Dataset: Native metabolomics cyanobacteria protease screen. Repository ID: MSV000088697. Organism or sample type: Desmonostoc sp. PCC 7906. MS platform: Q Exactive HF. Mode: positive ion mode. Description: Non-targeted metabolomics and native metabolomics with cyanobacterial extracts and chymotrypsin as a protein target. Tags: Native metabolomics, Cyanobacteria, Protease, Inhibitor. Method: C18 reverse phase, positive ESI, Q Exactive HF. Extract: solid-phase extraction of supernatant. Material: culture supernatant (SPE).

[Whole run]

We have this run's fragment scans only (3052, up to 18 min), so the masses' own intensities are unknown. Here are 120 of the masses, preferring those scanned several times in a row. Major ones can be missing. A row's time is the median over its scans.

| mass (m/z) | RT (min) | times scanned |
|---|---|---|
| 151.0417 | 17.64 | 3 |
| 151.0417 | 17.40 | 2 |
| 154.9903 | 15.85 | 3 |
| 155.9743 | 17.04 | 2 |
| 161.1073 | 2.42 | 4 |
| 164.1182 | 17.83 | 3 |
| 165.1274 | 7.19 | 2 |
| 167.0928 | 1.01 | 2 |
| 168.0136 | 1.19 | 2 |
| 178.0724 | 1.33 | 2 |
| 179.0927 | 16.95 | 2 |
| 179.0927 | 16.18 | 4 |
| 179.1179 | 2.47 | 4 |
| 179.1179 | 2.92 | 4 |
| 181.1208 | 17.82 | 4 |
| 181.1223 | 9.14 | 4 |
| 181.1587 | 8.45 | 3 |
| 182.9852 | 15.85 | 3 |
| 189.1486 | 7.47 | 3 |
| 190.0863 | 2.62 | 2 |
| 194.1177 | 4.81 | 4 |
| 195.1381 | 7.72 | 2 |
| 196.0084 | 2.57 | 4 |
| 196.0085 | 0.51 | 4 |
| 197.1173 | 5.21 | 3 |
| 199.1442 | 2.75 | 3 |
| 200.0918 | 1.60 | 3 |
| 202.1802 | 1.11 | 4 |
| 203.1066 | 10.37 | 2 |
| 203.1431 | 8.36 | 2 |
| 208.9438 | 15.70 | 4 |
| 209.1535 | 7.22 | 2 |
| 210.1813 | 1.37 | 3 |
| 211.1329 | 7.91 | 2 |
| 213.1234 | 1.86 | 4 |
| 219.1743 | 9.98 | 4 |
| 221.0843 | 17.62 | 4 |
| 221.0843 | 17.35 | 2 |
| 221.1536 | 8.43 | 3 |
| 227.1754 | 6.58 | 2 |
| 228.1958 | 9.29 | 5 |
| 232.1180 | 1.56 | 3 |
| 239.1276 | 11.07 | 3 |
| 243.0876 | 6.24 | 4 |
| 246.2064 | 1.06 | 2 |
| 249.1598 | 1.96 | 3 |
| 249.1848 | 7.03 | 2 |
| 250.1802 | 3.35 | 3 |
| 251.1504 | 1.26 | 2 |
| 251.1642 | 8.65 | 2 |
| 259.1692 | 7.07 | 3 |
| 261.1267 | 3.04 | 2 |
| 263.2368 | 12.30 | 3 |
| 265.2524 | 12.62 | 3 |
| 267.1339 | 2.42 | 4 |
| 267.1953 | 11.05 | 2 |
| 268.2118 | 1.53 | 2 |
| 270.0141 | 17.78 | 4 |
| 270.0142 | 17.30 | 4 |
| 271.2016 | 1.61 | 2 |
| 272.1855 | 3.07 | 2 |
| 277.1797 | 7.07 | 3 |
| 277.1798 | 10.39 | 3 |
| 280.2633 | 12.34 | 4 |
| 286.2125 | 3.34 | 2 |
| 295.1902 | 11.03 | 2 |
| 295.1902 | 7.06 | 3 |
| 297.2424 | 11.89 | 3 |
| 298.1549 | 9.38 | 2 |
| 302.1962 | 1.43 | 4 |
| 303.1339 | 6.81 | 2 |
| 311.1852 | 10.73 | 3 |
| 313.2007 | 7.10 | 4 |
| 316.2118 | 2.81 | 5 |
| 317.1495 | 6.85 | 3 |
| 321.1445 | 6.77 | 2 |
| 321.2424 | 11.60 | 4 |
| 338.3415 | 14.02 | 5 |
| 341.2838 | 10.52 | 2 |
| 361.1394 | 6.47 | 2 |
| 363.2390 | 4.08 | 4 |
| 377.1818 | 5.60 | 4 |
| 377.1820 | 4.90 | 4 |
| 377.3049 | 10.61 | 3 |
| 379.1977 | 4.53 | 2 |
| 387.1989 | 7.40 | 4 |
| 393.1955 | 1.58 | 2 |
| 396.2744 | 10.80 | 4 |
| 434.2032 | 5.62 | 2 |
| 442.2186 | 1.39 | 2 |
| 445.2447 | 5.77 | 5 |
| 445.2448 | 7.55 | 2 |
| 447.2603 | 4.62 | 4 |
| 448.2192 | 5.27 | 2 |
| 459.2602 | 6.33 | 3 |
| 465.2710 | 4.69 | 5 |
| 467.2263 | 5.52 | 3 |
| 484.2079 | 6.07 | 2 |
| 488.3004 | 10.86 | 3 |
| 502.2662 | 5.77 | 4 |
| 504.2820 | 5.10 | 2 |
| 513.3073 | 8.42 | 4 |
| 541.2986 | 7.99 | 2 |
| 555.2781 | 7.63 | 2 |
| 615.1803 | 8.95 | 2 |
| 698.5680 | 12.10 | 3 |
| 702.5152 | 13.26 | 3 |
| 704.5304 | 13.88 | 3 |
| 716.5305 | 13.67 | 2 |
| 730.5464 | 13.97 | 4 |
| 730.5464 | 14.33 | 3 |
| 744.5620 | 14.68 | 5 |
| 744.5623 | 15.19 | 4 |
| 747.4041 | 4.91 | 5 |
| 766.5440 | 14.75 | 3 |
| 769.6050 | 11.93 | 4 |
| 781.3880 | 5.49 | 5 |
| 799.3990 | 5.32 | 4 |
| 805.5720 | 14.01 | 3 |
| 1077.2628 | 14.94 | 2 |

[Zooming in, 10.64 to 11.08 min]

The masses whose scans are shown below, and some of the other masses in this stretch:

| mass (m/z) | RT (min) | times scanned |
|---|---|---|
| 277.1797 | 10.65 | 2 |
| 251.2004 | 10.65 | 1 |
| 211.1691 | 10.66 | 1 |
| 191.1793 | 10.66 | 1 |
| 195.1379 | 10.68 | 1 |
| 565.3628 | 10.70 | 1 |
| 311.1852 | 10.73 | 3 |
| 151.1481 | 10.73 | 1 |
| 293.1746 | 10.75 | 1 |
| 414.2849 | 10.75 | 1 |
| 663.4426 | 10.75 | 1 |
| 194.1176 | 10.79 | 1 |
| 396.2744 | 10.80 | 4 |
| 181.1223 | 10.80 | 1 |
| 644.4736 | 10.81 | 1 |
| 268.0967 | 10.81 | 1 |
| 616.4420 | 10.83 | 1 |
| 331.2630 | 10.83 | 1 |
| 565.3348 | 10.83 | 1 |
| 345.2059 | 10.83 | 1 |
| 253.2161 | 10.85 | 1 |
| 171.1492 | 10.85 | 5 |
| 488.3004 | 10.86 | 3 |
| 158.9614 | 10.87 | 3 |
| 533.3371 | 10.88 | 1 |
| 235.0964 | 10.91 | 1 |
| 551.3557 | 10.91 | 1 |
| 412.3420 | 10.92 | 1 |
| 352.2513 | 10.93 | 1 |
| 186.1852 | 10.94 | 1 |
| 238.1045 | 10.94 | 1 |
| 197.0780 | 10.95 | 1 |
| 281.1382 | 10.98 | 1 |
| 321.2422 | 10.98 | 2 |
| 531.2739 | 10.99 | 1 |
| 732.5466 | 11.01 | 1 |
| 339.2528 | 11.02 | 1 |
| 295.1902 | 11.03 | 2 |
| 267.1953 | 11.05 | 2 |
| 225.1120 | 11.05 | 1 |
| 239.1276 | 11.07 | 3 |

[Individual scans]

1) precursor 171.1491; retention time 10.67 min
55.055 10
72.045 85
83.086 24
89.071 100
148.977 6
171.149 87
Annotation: Ion C9H19N2O+, likely [M+H]+ of C9H18N2O; structure open. Confidence 0.90.
Peak assignments:
171.149 precursor
89.071 C3H9N2O+
83.086 C6H11+
72.045 C3H6NO+
55.055 C4H7+
Ranked candidates for C9H18N2O [M+H]+:
3-Cyclohexyl-1,1-dimethylurea, CN(C)C(=O)NC1CCCCC1 0.28
none of these 0.72

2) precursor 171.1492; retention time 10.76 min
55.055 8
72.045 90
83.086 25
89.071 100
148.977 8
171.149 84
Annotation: Ion C9H19N2O+, likely [M+H]+ of C9H18N2O; structure open. Confidence 0.90.
Peak assignments:
171.149 precursor
89.071 C3H9N2O+
83.086 C6H11+
72.045 C3H6NO+
55.055 C4H7+
Ranked candidates for C9H18N2O [M+H]+:
3-Cyclohexyl-1,1-dimethylurea, CN(C)C(=O)NC1CCCCC1 0.28
none of these 0.72

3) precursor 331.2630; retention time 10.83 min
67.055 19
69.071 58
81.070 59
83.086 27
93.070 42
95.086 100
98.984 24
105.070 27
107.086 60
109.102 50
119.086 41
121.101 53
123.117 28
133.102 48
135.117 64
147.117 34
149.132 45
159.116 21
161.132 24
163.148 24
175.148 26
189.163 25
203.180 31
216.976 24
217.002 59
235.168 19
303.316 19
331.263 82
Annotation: Tentatively the lipid FA 22:4;O (C22H36O3, [M+H-H2O]+). Confidence 0.81.
Peak assignments:
331.263 precursor
203.180 C15H23+
189.163 C14H21+
175.148 C13H19+
163.148 C12H19+
159.116 C12H15+
149.132 C11H17+
147.117 C11H15+
135.117 C10H15+
133.102 C10H13+
123.117 C9H15+
121.101 C9H13+
119.086 C9H11+
109.102 C8H13+
107.086 C8H11+
105.070 C8H9+
95.086 C7H11+
93.070 C7H9+
83.086 C6H11+
81.070 C6H9+
69.071 C5H9+
67.055 C5H7+

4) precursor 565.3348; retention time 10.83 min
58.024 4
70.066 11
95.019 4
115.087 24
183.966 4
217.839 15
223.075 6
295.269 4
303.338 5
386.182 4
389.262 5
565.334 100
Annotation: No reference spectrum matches. Formula: undetermined. By mass alone: 115.087 C5H11N2O+, 70.066 C4H8N+. Often a marker: 70.066 (proline immonium); isomers are possible.

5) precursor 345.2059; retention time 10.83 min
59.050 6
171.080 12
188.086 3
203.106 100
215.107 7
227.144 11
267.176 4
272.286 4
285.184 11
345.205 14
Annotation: Ion C21H29O4+, likely [M+H]+ of C21H28O4; structure open. Confidence 0.99.
Peak assignments:
345.205 precursor
227.144 C16H19O+
215.107 C14H15O2+
203.106 C13H15O2+
171.080 C12H11O+
59.050 C3H7O+
Ranked candidates for C21H28O4 [M+H]+:
Methyl 15-hydroxy-7-oxodehydroabietate, COC(=O)C1(C)CCCC2(C)c3ccc(C(C)(C)O)cc3C(=O)CC12 0.38
COC(=O)C1(C)CCCC2(C)c3cc(OC)c(C(C)=O)cc3CCC12 0.27
COC(=O)C1(C)CCCC2(C)c3cc(O)c(C(C)C)cc3C(=O)CC12 0.05
none of these 0.30

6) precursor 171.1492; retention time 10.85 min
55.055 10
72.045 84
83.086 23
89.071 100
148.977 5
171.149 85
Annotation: Ion C9H19N2O+, likely [M+H]+ of C9H18N2O; structure open. Confidence 0.91.
Peak assignments:
171.149 precursor
89.071 C3H9N2O+
83.086 C6H11+
72.045 C3H6NO+
55.055 C4H7+
Ranked candidates for C9H18N2O [M+H]+:
3-Cyclohexyl-1,1-dimethylurea, CN(C)C(=O)NC1CCCCC1 0.28
none of these 0.72

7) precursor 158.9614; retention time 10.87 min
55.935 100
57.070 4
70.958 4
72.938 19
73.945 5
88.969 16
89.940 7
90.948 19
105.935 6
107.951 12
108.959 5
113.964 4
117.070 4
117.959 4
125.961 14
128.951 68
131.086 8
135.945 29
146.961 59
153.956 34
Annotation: Reads as salt cluster ion. Confidence 0.80.

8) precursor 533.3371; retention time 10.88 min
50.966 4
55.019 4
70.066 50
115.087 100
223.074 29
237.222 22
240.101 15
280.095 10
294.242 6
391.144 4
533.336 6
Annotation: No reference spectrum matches. Tentative formulas, best first: C25H49N4O6S+, score 0.12. By mass alone: 115.087 C5H11N2O+, 70.066 C4H8N+. Often a marker: 70.066 (proline immonium); isomers are possible.

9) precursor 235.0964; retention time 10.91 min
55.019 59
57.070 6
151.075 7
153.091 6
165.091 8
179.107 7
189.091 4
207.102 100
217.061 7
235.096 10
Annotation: Composition C13H15O4+; not identified further. Confidence 1.00.
Peak assignments:
235.096 precursor
207.102 C12H15O3+
189.091 C12H13O2+
179.107 C11H15O2+
165.091 C10H13O2+
153.091 C9H13O2+
151.075 C9H11O2+
57.070 C4H9+
55.019 C3H3O+

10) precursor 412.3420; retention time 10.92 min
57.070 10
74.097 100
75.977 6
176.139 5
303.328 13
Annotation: Composition C24H46NO4+; not identified further. Confidence 0.96.
Peak assignments:
74.097 C4H12N+
57.070 C4H9+

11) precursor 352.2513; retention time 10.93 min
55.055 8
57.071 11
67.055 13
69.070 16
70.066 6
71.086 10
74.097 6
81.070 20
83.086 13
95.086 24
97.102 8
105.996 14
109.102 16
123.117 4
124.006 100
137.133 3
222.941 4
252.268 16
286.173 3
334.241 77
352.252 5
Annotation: Ion C17H38NO4S+, likely [M+H]+ of C17H37NO4S; structure open. Confidence 0.97. Class: Organic sulfonic acids and derivatives.
Peak assignments:
352.252 precursor
124.006 C2H6NO3S+
123.117 C9H15+
109.102 C8H13+
105.996 C2H4NO2S+
97.102 C7H13+
95.086 C7H11+
83.086 C6H11+
81.070 C6H9+
74.097 C4H12N+
71.086 C5H11+
70.066 C4H8N+
69.070 C5H9+
67.055 C5H7+
57.071 C4H9+
55.055 C4H7+

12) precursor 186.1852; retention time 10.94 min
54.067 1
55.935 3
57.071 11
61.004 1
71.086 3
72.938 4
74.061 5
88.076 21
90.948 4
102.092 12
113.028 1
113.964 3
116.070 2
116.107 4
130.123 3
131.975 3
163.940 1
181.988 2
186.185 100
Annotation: Tentatively undecanamide, CCCCCCCCCCC(N)=O or a related isomer (C11H23NO, [M+H]+). Confidence 0.61.
Peak assignments:
186.185 precursor
130.123 C7H16NO+
116.107 C6H14NO+
102.092 C5H12NO+
88.076 C4H10NO+
74.061 C3H8NO+
71.086 C5H11+
57.071 C4H9+

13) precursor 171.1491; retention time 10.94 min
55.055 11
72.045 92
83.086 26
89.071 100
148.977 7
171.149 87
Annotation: Ion C9H19N2O+, likely [M+H]+ of C9H18N2O; structure open. Confidence 0.90.
Peak assignments:
171.149 precursor
89.071 C3H9N2O+
83.086 C6H11+
72.045 C3H6NO+
55.055 C4H7+
Ranked candidates for C9H18N2O [M+H]+:
3-Cyclohexyl-1,1-dimethylurea, CN(C)C(=O)NC1CCCCC1 0.28
none of these 0.72

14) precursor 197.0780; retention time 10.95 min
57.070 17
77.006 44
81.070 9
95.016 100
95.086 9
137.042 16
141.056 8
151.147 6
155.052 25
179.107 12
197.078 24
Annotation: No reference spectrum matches. Formula: undetermined. By mass alone: 95.086 C7H11+, 81.070 C6H9+, 57.070 C4H9+.

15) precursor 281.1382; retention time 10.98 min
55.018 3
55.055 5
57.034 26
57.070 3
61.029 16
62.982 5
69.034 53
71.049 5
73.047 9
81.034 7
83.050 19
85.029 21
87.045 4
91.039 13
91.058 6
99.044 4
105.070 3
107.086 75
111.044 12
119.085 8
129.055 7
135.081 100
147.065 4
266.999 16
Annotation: Composition C15H21O5+; not identified further. Confidence 1.00.
Peak assignments:
147.065 C6H11O4+
135.081 C9H11O+
129.055 C6H9O3+
119.085 C9H11+
111.044 C6H7O2+
107.086 C8H11+
99.044 C5H7O2+
91.039 C3H7O3+
87.045 C4H7O2+
85.029 C4H5O2+
83.050 C5H7O+
81.034 C5H5O+
71.049 C4H7O+
69.034 C4H5O+
61.029 C2H5O2+
57.034 C3H5O+
55.055 C4H7+
Ranked candidates for C15H22O6 [M+H-H2O]+:
Cc1ccc(C2OC(CO)C(O)C(C(O)CO)O2)cc1C 0.27
Cc1ccc(C2OCC(O)C(C(O)C(O)CO)O2)cc1C 0.09
Cc1ccc(C2OCC(O)C(C(O)C(O)CO)O2)c(C)c1 0.07
none of these 0.57

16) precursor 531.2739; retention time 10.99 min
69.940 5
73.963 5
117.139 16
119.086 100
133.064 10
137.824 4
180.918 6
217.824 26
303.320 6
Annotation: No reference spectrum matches. Formula: undetermined. By mass alone: 119.086 C9H11+, 117.139 C6H17N2+.

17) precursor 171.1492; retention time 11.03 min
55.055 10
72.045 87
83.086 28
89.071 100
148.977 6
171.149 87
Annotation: Ion C9H19N2O+, likely [M+H]+ of C9H18N2O; structure open. Confidence 0.90.
Peak assignments:
171.149 precursor
89.071 C3H9N2O+
83.086 C6H11+
72.045 C3H6NO+
55.055 C4H7+
Ranked candidates for C9H18N2O [M+H]+:
3-Cyclohexyl-1,1-dimethylurea, CN(C)C(=O)NC1CCCCC1 0.28
none of these 0.72

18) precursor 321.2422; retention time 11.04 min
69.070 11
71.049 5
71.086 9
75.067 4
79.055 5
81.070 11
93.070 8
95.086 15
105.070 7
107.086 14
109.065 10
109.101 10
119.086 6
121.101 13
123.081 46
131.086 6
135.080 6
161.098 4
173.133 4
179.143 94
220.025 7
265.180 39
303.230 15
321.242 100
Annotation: Composition C20H33O3+; not identified further. Confidence 1.00.
Peak assignments:
321.242 precursor
265.180 C16H25O3+
179.143 C12H19O+
173.133 C13H17+
135.080 C9H11O+
131.086 C10H11+
123.081 C8H11O+
121.101 C9H13+
119.086 C9H11+
109.101 C8H13+
109.065 C7H9O+
107.086 C8H11+
105.070 C8H9+
95.086 C7H11+
93.070 C7H9+
81.070 C6H9+
79.055 C6H7+
71.086 C5H11+
71.049 C4H7O+
69.070 C5H9+

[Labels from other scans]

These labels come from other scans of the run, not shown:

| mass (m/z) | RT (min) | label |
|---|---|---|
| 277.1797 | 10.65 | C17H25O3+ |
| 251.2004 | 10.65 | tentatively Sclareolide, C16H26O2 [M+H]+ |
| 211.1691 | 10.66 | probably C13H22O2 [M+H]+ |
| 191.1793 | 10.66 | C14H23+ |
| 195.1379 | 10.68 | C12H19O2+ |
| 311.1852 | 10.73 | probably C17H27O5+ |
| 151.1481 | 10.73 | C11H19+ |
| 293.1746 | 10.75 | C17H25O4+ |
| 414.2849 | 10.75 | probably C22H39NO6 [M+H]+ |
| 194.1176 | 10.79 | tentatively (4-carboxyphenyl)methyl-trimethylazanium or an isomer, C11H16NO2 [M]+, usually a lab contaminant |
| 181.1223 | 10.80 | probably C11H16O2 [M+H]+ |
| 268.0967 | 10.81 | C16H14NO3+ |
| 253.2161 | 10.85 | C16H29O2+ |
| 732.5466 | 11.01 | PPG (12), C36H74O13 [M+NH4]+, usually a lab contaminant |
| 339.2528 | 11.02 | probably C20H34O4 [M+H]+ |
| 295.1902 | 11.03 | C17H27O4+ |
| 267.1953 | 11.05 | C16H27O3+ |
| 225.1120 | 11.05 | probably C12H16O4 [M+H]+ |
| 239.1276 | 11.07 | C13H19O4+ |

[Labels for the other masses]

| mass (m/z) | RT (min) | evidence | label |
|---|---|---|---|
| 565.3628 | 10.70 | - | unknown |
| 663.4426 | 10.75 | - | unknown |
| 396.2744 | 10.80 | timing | probably [M+H-H2O]+ of the molecule that gives 414.2849 (C22H39NO6) |
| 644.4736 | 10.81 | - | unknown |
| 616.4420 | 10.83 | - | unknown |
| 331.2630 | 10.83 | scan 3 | tentatively FA 22:4;O, C22H36O3 [M+H-H2O]+ |
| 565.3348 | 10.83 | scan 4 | unknown |
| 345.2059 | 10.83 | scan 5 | probably C21H28O4 [M+H]+ |
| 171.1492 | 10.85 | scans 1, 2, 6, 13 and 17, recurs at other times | probably C9H18N2O [M+H]+ (perhaps background, or a peak's tail) |
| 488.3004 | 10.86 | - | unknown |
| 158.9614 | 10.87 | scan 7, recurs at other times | probably a salt cluster ion (perhaps background, or a peak's tail) |
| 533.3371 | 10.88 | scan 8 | unknown |
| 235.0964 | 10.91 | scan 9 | C13H15O4+ |
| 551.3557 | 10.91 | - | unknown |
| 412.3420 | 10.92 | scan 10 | C24H46NO4+ |
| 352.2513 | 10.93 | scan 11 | probably C17H37NO4S [M+H]+ |
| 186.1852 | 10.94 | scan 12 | tentatively undecanamide or an isomer, C11H23NO [M+H]+ |
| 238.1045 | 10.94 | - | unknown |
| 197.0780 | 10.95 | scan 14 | unknown |
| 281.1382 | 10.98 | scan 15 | C15H21O5+ |
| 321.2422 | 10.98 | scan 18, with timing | probably [M+H-H2O]+ of the molecule that gives 339.2528 (C20H34O4) |
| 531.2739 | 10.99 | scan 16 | unknown |

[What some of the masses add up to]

- At 10.75 min, 2 masses probably come from one molecule, C22H39NO6: 414.2849 [M+H]+ and 396.2744 [M+H-H2O]+.
- At 11.02 min, 2 masses probably come from one molecule, C20H34O4: 339.2528 [M+H]+ and 321.2422 [M+H-H2O]+.